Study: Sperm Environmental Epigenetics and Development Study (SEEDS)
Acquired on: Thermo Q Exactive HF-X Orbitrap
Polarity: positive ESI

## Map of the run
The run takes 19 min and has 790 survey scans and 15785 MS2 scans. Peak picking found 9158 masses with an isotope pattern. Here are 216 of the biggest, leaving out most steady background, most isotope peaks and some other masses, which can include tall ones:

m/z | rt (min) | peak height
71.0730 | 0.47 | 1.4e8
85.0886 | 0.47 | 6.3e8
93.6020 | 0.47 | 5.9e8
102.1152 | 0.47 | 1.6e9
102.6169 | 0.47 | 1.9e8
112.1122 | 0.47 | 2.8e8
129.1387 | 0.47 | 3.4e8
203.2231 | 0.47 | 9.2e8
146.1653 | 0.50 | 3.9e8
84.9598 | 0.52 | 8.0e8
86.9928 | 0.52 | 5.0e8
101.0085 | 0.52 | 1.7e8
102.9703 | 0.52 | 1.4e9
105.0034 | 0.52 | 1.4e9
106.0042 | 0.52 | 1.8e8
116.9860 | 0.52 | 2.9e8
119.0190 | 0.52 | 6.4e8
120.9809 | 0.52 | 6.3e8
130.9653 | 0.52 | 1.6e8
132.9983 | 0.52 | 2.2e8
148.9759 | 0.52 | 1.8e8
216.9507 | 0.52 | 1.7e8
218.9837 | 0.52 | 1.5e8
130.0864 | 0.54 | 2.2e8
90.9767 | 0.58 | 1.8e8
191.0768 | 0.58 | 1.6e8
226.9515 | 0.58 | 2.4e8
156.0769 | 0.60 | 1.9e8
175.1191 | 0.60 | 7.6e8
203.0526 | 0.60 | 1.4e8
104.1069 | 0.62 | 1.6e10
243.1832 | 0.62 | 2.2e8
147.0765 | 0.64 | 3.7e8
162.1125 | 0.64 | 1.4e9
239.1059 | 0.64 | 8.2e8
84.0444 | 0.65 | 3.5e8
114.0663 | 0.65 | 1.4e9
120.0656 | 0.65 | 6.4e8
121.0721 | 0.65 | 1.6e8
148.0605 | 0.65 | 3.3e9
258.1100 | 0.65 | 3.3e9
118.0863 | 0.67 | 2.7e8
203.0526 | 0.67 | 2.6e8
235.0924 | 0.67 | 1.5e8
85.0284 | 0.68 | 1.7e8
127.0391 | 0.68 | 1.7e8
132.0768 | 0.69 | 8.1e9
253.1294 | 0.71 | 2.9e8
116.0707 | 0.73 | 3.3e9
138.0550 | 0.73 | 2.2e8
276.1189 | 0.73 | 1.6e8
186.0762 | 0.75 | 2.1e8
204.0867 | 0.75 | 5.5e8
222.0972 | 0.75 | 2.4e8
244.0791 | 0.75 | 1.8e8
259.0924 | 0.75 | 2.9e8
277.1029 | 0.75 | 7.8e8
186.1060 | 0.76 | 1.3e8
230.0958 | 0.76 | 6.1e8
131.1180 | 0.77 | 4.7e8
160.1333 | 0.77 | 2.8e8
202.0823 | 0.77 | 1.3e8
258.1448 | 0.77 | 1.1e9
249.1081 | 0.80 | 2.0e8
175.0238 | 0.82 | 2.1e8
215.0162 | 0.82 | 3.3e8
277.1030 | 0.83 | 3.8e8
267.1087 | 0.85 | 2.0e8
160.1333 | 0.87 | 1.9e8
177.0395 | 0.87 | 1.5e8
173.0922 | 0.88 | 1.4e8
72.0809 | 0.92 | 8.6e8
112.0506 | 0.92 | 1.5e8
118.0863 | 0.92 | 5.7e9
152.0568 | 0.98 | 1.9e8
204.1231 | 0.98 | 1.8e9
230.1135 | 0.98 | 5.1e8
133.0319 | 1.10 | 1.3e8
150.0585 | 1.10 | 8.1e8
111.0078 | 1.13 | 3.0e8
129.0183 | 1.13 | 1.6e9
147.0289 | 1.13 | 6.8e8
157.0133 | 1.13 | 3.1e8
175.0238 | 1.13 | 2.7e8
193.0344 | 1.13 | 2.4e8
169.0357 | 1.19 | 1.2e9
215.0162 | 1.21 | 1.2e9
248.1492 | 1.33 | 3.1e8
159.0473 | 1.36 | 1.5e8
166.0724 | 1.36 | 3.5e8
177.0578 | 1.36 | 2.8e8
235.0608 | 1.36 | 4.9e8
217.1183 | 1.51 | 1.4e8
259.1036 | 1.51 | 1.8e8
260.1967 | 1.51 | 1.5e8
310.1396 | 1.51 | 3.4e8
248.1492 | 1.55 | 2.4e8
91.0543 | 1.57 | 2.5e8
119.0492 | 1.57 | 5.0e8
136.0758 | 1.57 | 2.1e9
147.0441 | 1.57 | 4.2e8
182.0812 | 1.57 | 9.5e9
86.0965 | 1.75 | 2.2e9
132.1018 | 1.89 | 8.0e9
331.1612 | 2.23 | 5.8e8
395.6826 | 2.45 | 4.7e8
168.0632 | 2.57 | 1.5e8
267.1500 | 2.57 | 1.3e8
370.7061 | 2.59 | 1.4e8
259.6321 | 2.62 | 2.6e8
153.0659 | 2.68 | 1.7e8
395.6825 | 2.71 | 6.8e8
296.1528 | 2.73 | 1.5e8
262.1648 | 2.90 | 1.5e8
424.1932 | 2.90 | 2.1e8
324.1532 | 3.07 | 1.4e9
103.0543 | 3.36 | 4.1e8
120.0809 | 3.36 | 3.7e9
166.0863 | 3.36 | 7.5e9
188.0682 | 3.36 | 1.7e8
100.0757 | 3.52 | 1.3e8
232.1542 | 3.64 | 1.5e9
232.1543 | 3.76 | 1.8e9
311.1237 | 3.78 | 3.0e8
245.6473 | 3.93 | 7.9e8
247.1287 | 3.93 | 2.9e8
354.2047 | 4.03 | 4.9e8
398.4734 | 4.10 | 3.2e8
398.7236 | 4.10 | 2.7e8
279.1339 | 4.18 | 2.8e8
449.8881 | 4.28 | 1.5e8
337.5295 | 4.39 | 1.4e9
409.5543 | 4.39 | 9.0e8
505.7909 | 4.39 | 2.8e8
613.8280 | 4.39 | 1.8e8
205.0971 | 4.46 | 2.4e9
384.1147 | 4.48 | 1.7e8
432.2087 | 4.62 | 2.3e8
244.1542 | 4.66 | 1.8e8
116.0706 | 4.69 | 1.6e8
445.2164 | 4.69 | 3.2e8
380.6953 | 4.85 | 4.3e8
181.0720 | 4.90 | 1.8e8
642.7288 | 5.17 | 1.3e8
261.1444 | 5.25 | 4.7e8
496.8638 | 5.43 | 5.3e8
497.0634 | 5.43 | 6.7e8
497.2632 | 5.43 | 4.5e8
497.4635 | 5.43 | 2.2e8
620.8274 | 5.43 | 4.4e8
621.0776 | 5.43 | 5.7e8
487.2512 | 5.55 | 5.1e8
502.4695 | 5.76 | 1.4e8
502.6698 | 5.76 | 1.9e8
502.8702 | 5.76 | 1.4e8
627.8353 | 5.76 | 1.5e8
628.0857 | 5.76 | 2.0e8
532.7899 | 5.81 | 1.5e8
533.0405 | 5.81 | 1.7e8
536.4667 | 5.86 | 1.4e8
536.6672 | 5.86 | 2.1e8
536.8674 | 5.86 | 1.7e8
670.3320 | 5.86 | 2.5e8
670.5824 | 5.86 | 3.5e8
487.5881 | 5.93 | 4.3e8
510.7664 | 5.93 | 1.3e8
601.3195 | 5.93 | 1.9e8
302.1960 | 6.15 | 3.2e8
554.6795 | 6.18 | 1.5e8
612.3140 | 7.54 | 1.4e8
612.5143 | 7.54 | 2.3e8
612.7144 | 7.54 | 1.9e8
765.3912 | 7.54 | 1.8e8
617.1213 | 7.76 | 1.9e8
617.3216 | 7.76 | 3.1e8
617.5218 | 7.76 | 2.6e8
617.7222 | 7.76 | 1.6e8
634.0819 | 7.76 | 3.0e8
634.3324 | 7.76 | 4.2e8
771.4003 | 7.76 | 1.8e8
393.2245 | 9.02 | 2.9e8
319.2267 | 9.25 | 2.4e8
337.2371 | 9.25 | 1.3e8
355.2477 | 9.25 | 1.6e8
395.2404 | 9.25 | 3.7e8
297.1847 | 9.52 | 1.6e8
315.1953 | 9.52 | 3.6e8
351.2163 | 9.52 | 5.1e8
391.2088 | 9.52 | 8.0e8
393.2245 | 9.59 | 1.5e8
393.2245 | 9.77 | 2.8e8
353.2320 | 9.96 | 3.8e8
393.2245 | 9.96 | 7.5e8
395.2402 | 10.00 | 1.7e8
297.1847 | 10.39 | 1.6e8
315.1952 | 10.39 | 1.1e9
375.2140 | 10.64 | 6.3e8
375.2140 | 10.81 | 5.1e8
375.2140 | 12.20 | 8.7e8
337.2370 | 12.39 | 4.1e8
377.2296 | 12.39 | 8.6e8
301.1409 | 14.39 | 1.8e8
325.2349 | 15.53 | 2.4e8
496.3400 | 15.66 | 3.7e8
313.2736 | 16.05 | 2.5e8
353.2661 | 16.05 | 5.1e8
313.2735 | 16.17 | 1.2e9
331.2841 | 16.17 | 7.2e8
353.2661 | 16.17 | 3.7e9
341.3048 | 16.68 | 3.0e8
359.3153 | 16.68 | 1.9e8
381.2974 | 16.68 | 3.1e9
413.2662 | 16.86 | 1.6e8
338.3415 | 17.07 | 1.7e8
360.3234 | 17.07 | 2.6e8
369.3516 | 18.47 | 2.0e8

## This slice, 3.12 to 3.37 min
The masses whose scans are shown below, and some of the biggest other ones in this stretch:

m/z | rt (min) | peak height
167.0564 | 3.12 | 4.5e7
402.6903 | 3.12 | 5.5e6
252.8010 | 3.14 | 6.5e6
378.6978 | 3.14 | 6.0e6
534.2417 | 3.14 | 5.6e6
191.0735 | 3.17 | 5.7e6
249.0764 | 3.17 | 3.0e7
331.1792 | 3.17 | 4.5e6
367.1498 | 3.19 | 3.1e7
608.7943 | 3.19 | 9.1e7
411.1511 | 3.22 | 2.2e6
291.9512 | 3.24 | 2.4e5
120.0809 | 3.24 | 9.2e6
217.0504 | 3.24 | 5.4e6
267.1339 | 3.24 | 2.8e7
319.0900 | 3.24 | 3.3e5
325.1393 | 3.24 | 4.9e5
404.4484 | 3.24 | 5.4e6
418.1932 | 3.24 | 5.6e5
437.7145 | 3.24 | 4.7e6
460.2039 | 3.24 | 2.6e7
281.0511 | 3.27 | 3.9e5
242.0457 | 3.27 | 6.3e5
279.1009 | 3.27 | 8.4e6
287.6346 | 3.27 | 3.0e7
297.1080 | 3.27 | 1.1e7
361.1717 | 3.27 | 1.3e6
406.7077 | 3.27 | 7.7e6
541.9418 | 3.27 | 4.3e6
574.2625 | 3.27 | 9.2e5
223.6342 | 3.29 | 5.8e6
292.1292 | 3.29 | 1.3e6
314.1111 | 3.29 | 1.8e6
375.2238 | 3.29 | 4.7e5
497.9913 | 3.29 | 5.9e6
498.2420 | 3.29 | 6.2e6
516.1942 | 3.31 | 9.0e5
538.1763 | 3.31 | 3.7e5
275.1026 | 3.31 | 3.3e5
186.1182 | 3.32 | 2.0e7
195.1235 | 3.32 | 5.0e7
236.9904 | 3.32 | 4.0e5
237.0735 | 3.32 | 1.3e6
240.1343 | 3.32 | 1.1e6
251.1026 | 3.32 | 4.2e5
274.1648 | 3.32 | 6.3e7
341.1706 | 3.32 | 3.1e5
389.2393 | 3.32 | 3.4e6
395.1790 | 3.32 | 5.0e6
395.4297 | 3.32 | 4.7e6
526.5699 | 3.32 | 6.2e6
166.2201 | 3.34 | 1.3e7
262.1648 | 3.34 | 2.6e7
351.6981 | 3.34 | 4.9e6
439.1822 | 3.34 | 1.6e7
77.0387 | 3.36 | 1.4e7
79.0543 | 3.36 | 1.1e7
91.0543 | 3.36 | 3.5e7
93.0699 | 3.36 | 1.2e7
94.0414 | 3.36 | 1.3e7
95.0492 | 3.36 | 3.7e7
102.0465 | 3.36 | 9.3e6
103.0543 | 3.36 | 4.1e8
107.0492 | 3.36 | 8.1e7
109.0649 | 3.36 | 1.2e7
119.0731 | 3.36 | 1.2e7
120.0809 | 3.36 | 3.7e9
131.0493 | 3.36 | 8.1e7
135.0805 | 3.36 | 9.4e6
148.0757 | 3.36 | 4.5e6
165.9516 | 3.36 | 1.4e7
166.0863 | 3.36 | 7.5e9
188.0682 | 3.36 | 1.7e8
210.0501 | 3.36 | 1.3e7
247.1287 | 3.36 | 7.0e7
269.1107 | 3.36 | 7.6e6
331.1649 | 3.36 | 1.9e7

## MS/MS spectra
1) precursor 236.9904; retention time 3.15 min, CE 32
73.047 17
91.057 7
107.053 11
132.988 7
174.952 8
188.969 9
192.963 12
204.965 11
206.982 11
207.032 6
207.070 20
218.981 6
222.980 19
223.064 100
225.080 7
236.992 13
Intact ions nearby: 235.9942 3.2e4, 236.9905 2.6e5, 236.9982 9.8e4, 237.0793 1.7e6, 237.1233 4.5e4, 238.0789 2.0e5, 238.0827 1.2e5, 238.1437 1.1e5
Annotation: Likely siloxane background ion. Estimated probability 0.95. The spectrum may be mixed.

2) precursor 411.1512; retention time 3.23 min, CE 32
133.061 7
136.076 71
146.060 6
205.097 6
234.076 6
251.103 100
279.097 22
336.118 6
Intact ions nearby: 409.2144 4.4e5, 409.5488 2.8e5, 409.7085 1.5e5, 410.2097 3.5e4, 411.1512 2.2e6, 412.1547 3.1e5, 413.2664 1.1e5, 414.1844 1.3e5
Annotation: Likely formula C17H22N4O8 ([M+H]+, ion C17H23N4O8+). Estimated probability 0.99.
Peak formulas, by exact mass: 336.118 C15H18N3O6+ (loss of C2H5NO2) | 279.097 C13H15N2O5+ | 251.103 C12H15N2O4+ | 234.076 C12H12NO4+ | 205.097 C11H13N2O2+ | 146.060 C9H8NO+ | 136.076 C8H10NO+ | 133.061 C4H9N2O3+
Ranked candidates for C17H22N4O8 [M+H]+: NC(CC(=O)O)C(=O)NC(Cc1ccc(O)cc1)C(=O)NCC(=O)NCC(=O)O (in silico) (0.21) | none of these (0.79)

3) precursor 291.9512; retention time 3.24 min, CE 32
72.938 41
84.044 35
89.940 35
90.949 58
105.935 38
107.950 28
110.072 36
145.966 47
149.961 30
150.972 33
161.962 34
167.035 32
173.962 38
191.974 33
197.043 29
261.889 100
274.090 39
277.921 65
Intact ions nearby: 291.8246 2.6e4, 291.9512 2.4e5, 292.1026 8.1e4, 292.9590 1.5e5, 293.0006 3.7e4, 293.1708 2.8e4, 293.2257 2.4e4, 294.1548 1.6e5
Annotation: Likely inorganic or metal-containing ion. Estimated probability 0.65.

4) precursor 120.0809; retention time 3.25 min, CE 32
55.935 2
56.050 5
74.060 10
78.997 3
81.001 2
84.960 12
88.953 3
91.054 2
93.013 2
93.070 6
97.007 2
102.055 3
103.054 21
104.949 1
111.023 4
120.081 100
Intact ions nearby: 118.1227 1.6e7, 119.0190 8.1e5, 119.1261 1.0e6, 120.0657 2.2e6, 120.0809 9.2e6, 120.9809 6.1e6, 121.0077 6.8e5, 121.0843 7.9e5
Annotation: The ion is C8H10N+. Possibly formed in the source.

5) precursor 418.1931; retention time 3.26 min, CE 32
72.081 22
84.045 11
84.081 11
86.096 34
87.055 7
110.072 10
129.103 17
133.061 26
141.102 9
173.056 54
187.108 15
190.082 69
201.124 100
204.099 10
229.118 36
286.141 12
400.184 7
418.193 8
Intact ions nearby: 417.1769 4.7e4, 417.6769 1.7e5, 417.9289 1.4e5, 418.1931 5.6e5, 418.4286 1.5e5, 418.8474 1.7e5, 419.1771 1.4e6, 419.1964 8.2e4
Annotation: Likely formula C16H27N5O8 ([M+H]+, ion C16H28N5O8+). Estimated probability 0.99. Likely class: Polypeptides.
Peak formulas, by exact mass: 418.193 C16H28N5O8+ precursor | 400.184 C16H26N5O7+ (loss of H2O) | 286.141 C12H20N3O5+ | 204.099 C7H14N3O4+ | 201.124 C9H17N2O3+ | 190.082 C6H12N3O4+ | 187.108 C8H15N2O3+ | 173.056 C6H9N2O4+ | 141.102 C7H13N2O+ | 133.061 C4H9N2O3+ | 129.103 C6H13N2O+ | 110.072 C5H8N3+ | 87.055 C3H7N2O+ | 86.096 C5H12N+ | 84.081 C5H10N+ | 84.045 C4H6NO+ | 72.081 C4H10N+

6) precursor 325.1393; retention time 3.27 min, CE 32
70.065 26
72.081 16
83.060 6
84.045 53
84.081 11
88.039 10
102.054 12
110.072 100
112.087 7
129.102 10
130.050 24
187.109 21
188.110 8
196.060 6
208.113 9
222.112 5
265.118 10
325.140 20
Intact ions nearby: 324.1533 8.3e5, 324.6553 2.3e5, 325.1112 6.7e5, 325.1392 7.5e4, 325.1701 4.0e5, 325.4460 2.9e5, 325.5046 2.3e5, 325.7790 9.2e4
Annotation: Fragments with one fitting formula: 130.050 C5H8NO3+, 129.102 C6H13N2O+, 112.087 C5H10N3+, 110.072 C5H8N3+, 88.039 C3H6NO2+, 84.081 C5H10N+, 84.045 C4H6NO+, 83.060 C4H7N2+, 72.081 C4H10N+, 70.065 C4H8N+. Possible markers: 110.072 (histidine immonium), 84.045 (glutamate or glutamine fragment), 70.065 (proline immonium). No confident formula. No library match. The spectrum may be mixed.

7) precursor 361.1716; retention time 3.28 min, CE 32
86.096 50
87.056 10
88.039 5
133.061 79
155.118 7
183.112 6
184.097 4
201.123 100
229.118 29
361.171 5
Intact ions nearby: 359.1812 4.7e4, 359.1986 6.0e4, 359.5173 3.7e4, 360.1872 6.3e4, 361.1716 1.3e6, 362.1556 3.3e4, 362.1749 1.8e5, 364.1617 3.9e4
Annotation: Likely formula C14H24N4O7 ([M+H]+, ion C14H25N4O7+). Estimated probability 1.00. Likely class: Polypeptides.
Peak formulas, by exact mass: 361.171 C14H25N4O7+ precursor | 229.118 C10H17N2O4+ | 201.123 C9H17N2O3+ | 184.097 C9H14NO3+ | 183.112 C9H15N2O2+ | 155.118 C8H15N2O+ | 133.061 C4H9N2O3+ | 88.039 C3H6NO2+ | 87.056 C3H7N2O+ | 86.096 C5H12N+
Ranked candidates for C14H24N4O7 [M+H]+: Asp-Leu-Asn, CC(C)CC(NC(=O)C(N)CC(=O)O)C(=O)NC(CC(N)=O)C(=O)O (0.15) | none of these (0.85)

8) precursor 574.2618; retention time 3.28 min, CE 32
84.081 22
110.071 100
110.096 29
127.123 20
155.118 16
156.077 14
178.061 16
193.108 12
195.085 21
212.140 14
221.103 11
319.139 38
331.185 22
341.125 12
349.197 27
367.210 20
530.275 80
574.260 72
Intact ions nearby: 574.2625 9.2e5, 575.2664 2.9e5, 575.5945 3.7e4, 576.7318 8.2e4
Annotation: Fragments with one fitting formula: 156.077 C6H10N3O2+, 155.118 C8H15N2O+, 127.123 C7H15N2+, 110.096 C7H12N+, 110.071 C5H8N3+, 84.081 C5H10N+. Possible markers: 110.071 (histidine immonium), 84.081 (lysine or pipecolate immonium). No confident formula. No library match.

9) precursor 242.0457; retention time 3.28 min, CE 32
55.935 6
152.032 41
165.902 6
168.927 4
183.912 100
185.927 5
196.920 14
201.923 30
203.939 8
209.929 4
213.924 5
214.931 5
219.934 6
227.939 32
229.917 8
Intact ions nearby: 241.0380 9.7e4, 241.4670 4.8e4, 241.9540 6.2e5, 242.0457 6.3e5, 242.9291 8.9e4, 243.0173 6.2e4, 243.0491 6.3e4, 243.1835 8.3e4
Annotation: Likely inorganic or metal-containing ion. Estimated probability 0.80. The spectrum may be mixed.

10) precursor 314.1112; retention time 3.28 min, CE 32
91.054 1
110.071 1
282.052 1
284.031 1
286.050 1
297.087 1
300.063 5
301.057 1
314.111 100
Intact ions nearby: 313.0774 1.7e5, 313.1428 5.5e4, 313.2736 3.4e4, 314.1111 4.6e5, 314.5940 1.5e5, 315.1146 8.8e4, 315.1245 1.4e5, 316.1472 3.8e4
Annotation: The ion is C14H17N3NaO4+. Another ion of the same compound would help confirm this.

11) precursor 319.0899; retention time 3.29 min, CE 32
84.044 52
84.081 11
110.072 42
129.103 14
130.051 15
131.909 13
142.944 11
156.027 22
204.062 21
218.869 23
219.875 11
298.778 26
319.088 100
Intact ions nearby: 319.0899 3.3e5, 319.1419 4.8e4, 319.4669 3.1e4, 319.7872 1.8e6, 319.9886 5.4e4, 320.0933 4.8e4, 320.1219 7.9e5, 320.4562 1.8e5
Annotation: Fragments with one fitting formula: 129.103 C6H13N2O+, 84.081 C5H10N+, 84.044 C4H6NO+. Possible markers: 84.081 (lysine or pipecolate immonium), 84.044 (glutamate or glutamine fragment). No confident formula. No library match. The spectrum may be mixed.

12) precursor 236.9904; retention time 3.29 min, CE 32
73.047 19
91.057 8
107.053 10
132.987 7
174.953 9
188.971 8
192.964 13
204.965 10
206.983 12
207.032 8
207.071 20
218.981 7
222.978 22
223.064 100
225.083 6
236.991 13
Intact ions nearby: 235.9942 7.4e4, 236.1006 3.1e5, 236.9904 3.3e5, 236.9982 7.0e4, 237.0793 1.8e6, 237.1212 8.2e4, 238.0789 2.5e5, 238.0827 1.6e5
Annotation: Likely siloxane background ion. Estimated probability 0.95. The spectrum may be mixed.

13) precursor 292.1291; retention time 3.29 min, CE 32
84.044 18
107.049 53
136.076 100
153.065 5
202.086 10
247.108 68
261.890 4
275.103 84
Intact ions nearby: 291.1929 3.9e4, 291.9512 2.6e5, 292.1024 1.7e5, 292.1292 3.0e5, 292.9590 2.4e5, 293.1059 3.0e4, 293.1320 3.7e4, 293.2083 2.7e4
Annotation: The ion is C14H18N3O4+. Estimated probability 1.00.
Peak formulas, by exact mass: 275.103 C14H15N2O4+ (loss of NH3) | 247.108 C13H15N2O3+ (loss of CH3NO) | 202.086 C12H12NO2+ (loss of C2H6N2O2) | 153.065 C7H9N2O2+ | 136.076 C8H10NO+ | 107.049 C7H7O+ | 84.044 C4H6NO+
Ranked candidates for C14H17N3O4 [M+H]+: NC(=O)CCC1NC(=O)C(Cc2ccc(O)cc2)NC1=O (in silico) (0.12) | none of these (0.88)

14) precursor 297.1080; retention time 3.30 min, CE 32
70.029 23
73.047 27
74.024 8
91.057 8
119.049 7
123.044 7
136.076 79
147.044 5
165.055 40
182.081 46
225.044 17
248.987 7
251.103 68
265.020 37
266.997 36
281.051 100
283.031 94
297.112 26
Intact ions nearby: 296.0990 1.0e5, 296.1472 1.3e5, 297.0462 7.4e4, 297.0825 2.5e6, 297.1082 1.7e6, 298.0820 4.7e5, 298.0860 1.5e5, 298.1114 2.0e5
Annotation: Likely siloxane background ion. Estimated probability 0.95. The spectrum may be mixed.

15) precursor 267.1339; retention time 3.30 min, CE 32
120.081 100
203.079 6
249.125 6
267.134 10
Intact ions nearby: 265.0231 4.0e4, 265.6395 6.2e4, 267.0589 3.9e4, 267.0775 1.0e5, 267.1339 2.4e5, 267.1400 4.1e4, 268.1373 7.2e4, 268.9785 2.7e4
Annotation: Tentative composition C13H19N2O4+. Estimated probability 0.51. Likely class: Carboxylic acids and derivatives.
Peak formulas, by exact mass: 267.134 C13H19N2O4+ precursor | 120.081 C8H10N+
Ranked candidates for C13H18N2O4 [M+H]+: O=C(O)CCC(NCCCc1cccnc1)C(=O)O (in silico) (0.07) | H-Thr-Phe-OH, CC(O)C(N)C(=O)NC(Cc1ccccc1)C(=O)O (0.04) | none of these (0.89)

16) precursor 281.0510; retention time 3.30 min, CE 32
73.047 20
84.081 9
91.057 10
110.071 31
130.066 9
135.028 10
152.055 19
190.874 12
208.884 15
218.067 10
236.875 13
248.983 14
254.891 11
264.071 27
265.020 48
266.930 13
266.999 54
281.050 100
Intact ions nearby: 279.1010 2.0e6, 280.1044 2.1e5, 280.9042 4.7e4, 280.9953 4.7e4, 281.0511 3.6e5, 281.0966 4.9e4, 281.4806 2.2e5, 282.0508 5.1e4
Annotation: Likely siloxane background ion. Estimated probability 0.95. The spectrum may be mixed.

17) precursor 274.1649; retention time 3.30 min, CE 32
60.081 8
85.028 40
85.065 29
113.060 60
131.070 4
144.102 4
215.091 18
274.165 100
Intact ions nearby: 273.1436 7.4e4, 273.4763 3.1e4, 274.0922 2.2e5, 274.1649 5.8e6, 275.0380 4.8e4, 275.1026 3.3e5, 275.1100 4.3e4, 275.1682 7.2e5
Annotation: CAR 6:1;O, C13H23NO5, [M+H]+; acylcarnitine by its class-specific fragments.
Peak formulas, by exact mass: 274.165 C13H24NO5+ precursor | 215.091 C10H15O5+ (loss of C3H9N) | 144.102 C7H14NO2+ | 131.070 C6H11O3+ | 113.060 C6H9O2+ | 85.065 C5H9O+ | 85.028 C4H5O2+ | 60.081 C3H10N+

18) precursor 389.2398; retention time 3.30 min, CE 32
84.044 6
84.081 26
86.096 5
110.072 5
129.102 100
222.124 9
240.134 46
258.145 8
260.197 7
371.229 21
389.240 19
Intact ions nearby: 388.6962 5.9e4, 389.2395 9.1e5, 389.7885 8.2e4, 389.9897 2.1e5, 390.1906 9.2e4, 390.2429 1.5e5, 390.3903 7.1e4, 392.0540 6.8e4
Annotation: [M+H]+ of C17H32N4O6; a weak lead is Glu-Lys-Leu, CC(C)CC(NC(=O)C(CCCCN)NC(=O)C(N)CCC(=O)O)C(=O)O or something close to it. Estimated probability 0.51.
Peak formulas, by exact mass: 389.240 C17H33N4O6+ precursor | 371.229 C17H31N4O5+ (loss of H2O) | 260.197 C12H26N3O3+ | 258.145 C11H20N3O4+ | 240.134 C11H18N3O3+ | 129.102 C6H13N2O+ | 110.072 C5H8N3+ | 86.096 C5H12N+ | 84.081 C5H10N+ | 84.044 C4H6NO+
Ranked candidates for C17H32N4O6 [M+H]+: Glu-Lys-Leu, CC(C)CC(NC(=O)C(CCCCN)NC(=O)C(N)CCC(=O)O)C(=O)O (0.08) | Glu-Lys-Ile, CCC(C)C(NC(=O)C(CCCCN)NC(=O)C(N)CCC(=O)O)C(=O)O (0.05) | none of these (0.87)

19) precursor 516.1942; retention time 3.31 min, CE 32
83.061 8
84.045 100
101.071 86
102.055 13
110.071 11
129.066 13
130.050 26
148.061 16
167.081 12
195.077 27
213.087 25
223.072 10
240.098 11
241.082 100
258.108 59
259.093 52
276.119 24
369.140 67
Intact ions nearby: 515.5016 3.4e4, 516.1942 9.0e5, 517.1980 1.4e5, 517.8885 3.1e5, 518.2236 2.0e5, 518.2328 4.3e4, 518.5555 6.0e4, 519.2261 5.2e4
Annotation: Tentative composition C20H30N5O11+. Estimated probability 0.51.
Peak formulas, by exact mass: 276.119 C10H18N3O6+ | 259.093 C10H15N2O6+ | 258.108 C10H16N3O5+ | 241.082 C10H13N2O5+ | 240.098 C10H14N3O4+ | 223.072 C10H11N2O4+ | 213.087 C9H13N2O4+ | 195.077 C9H11N2O3+ | 167.081 C8H11N2O2+ | 148.061 C5H10NO4+ | 130.050 C5H8NO3+ | 129.066 C5H9N2O2+ | 110.071 C5H8N3+ | 102.055 C4H8NO2+ | 101.071 C4H9N2O+ | 84.045 C4H6NO+ | 83.061 C4H7N2+

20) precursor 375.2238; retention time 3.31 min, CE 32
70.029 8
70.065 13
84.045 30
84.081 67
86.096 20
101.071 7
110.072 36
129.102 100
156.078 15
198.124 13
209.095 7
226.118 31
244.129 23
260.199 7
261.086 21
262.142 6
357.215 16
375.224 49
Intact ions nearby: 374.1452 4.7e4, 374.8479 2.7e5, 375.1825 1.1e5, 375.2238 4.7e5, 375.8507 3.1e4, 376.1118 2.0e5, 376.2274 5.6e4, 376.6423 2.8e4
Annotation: [M+H]+ of C16H30N4O6; a weak lead is Asp-Lys-Leu, CC(C)CC(NC(=O)C(CCCCN)NC(=O)C(N)CC(=O)O)C(=O)O or something close to it. Estimated probability 0.52. Likely class: Polypeptides.
Peak formulas, by exact mass: 375.224 C16H31N4O6+ precursor | 244.129 C10H18N3O4+ | 226.118 C10H16N3O3+ | 198.124 C9H16N3O2+ | 129.102 C6H13N2O+ | 110.072 C5H8N3+ | 101.071 C4H9N2O+ | 86.096 C5H12N+ | 84.081 C5H10N+ | 84.045 C4H6NO+ | 70.065 C4H8N+ | 70.029 C3H4NO+
Ranked candidates for C16H30N4O6 [M+H]+: Asp-Lys-Leu, CC(C)CC(NC(=O)C(CCCCN)NC(=O)C(N)CC(=O)O)C(=O)O (0.09) | Asp-Lys-Ile, CCC(C)C(NC(=O)C(CCCCN)NC(=O)C(N)CC(=O)O)C(=O)O (0.05) | none of these (0.86)

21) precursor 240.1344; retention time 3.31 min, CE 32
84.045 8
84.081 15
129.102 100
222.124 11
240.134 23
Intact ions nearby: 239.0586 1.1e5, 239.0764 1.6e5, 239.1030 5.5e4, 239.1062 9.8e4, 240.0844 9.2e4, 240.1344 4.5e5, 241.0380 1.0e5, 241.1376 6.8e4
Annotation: Elutes with scan 18, whose fragments include this mass, so it may be a piece formed before the scan. Without that clue: The ion is C11H18N3O3+. Estimated probability 0.91.
Peak formulas, by exact mass: 240.134 C11H18N3O3+ precursor | 222.124 C11H16N3O2+ (loss of H2O) | 129.102 C6H13N2O+ | 84.081 C5H10N+ | 84.045 C4H6NO+

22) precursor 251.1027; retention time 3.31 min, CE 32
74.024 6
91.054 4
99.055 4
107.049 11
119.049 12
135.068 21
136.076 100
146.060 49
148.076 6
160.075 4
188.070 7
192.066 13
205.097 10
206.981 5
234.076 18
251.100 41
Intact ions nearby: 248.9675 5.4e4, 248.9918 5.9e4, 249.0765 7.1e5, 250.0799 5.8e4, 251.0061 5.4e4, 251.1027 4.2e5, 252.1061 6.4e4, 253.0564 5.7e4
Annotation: The ion is C12H15N2O4+. Estimated probability 0.97.
Peak formulas, by exact mass: 251.100 C12H15N2O4+ precursor | 234.076 C12H12NO4+ (loss of NH3) | 205.097 C11H13N2O2+ (loss of CH2O2) | 192.066 C10H10NO3+ (loss of C2H5NO) | 188.070 C11H10NO2+ (loss of CH5NO2) | 160.075 C10H10NO+ (loss of C2H5NO3) | 148.076 C9H10NO+ | 146.060 C9H8NO+ | 136.076 C8H10NO+ | 135.068 C8H9NO+• | 119.049 C8H7O+ | 107.049 C7H7O+ | 99.055 C4H7N2O+ | 91.054 C7H7+ | 74.024 C2H4NO2+

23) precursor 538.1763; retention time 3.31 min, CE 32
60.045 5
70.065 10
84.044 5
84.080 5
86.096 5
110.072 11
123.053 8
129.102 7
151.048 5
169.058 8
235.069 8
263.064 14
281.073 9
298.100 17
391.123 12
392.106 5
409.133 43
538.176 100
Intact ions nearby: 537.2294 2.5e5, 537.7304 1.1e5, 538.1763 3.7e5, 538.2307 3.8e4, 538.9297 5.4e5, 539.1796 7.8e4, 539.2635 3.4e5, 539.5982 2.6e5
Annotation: Neutral losses: C5H7NO3 to 409.133. Fragments with one fitting formula: 129.102 C6H13N2O+, 86.096 C5H12N+, 84.080 C5H10N+, 84.044 C4H6NO+, 70.065 C4H8N+, 60.045 C2H6NO+. Possible markers: 70.065 (proline immonium). No confident formula. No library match.

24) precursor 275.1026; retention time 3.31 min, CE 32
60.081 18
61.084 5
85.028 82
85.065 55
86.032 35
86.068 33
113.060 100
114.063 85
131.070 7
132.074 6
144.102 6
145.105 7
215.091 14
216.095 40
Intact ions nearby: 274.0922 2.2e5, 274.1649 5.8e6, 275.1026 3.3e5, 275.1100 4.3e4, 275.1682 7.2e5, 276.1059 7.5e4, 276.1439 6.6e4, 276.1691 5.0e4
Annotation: Tentative composition C14H15N2O4+. Another ion of the same compound would help confirm this. Estimated probability 0.78. The spectrum may be mixed.
Peak formulas, by exact mass: 131.070 C6H11O3+ | 113.060 C6H9O2+ | 85.065 C5H9O+ | 85.028 C4H5O2+

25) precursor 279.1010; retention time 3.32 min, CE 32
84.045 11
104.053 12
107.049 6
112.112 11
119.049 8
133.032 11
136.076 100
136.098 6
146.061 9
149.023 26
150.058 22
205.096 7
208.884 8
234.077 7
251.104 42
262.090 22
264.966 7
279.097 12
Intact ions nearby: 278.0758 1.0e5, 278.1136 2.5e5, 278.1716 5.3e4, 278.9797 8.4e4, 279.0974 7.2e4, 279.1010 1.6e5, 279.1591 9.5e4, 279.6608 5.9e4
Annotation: [M+H]+ of C10H18N2O5S; a weak lead is gamma-Glutamylmethionine, CSCCC(NC(=O)CCC(N)C(=O)O)C(=O)O or something close to it. Estimated probability 0.67. Likely class: Carboxylic acids and derivatives. This scan alone may not settle the call. The spectrum may be mixed.
Peak formulas, by exact mass: 150.058 C5H12NO2S+ | 149.023 C8H5O3+ | 146.061 C9H8NO+ | 136.098 C5H14NO3+ | 136.076 C8H10NO+ | 133.032 C5H9O2S+ | 119.049 C8H7O+ | 112.112 C7H14N+ | 107.049 C7H7O+ | 104.053 C4H10NS+ | 84.045 C4H6NO+
Ranked candidates for C10H18N2O5S [M+H]+: gamma-Glutamylmethionine, CSCCC(NC(=O)CCC(N)C(=O)O)C(=O)O (0.26) | Glu-Met, CSCCC(NC(=O)C(N)CCC(=O)O)C(=O)O (0.05) | none of these (0.69)

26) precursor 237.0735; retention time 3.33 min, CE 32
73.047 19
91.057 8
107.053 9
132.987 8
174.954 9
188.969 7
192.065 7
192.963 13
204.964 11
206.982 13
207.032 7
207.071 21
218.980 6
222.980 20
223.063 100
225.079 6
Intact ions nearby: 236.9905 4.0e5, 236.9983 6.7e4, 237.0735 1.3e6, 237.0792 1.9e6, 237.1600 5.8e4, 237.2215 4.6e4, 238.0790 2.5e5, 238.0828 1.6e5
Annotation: Likely siloxane background ion. Estimated probability 0.95. The spectrum may be mixed.

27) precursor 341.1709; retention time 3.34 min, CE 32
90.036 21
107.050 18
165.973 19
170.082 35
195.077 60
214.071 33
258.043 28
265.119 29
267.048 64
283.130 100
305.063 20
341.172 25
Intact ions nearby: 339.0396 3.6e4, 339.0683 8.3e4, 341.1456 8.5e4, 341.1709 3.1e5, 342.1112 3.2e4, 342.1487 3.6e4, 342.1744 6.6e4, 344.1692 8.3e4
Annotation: Fragments with one fitting formula: 170.082 C8H12NO3+, 107.050 C7H7O+. No confident formula. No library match.

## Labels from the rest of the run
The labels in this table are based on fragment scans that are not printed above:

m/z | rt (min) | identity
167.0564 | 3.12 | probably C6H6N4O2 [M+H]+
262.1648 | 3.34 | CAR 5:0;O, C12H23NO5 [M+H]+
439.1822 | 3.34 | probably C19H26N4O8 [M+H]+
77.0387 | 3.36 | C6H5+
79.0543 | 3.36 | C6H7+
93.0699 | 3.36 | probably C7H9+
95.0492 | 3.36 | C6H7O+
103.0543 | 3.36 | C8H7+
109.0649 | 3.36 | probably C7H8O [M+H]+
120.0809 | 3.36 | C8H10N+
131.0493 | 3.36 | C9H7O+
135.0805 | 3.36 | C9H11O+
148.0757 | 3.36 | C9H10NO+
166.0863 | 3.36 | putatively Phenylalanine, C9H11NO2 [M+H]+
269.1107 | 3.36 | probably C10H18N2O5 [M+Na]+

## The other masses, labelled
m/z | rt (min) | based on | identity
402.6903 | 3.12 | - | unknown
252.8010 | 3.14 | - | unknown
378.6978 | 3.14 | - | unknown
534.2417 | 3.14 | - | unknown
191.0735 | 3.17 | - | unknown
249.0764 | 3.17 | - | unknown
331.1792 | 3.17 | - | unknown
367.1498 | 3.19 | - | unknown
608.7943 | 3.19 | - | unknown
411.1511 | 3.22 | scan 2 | probably C17H22N4O8 [M+H]+
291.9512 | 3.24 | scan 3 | probably an inorganic or metal-containing ion
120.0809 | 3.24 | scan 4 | probably C8H10N+
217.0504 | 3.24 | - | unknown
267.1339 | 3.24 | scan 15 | tentatively C13H19N2O4+
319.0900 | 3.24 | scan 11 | unknown
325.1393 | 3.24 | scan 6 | unknown
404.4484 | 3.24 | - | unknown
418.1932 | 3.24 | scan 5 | probably C16H27N5O8 [M+H]+
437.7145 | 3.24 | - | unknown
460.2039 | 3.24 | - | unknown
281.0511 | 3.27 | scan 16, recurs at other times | probably a siloxane background ion (perhaps background, or a peak's tail)
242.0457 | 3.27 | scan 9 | probably an inorganic or metal-containing ion
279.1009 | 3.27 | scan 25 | tentatively gamma-Glutamylmethionine or an isomer, C10H18N2O5S [M+H]+ (the spectrum may be mixed)
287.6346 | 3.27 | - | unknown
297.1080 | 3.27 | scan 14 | probably a siloxane background ion
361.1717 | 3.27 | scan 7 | probably C14H24N4O7 [M+H]+
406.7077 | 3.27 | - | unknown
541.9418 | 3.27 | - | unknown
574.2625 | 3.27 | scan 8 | unknown
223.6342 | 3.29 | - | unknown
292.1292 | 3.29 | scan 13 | C14H18N3O4+
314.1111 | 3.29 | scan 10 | probably C14H17N3NaO4+
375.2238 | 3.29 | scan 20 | tentatively Asp-Lys-Leu or an isomer, C16H30N4O6 [M+H]+
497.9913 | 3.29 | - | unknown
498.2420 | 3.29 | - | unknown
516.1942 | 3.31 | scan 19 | tentatively C20H30N5O11+
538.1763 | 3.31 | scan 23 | unknown
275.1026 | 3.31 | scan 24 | tentatively C14H15N2O4+ (the spectrum may be mixed)
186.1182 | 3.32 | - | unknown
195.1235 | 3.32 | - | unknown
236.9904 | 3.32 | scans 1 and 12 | probably a siloxane background ion
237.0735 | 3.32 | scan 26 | probably a siloxane background ion
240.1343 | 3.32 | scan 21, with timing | C11H18N3O3+, probably an in-source fragment of the molecule that gives 389.2393 (tentatively Glu-Lys-Leu or an isomer)
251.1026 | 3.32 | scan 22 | C12H15N2O4+
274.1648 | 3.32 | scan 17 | CAR 6:1;O, C13H23NO5 [M+H]+
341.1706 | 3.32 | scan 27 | unknown
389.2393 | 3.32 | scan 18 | tentatively Glu-Lys-Leu or an isomer, C17H32N4O6 [M+H]+
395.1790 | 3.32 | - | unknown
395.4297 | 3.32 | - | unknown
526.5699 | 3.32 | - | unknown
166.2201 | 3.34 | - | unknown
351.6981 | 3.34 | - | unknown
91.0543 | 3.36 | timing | probably [M+H-H2O]+ of the molecule that gives 109.0649 (C7H8O)
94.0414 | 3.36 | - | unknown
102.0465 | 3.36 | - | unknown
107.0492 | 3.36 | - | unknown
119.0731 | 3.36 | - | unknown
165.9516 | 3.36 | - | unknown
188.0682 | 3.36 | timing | probably [M+Na]+ of the molecule that gives 166.0863 (putatively Phenylalanine)
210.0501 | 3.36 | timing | probably [M+2Na-H]+ of the molecule that gives 166.0863 (putatively Phenylalanine)
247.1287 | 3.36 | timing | probably [M+H]+ of the molecule that gives 269.1107 (C10H18N2O5)
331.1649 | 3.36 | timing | probably [2M+H]+ of the molecule that gives 166.0863 (putatively Phenylalanine)

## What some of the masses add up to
- At 3.32 min, 2 masses probably come from one molecule, tentatively Glu-Lys-Leu or an isomer (C17H32N4O6): 389.2393 [M+H]+ and 240.1343 fragment.
- At 3.36 min, 4 masses probably come from one molecule, putatively Phenylalanine (C9H11NO2): 166.0863 [M+H]+, 188.0682 [M+Na]+, 210.0501 [M+2Na-H]+ and 331.1649 [2M+H]+.
- At 3.36 min, 2 masses probably come from one molecule, C7H8O: 109.0649 [M+H]+ and 91.0543 [M+H-H2O]+.
- At 3.36 min, 2 masses probably come from one molecule, C10H18N2O5: 269.1107 [M+Na]+ and 247.1287 [M+H]+.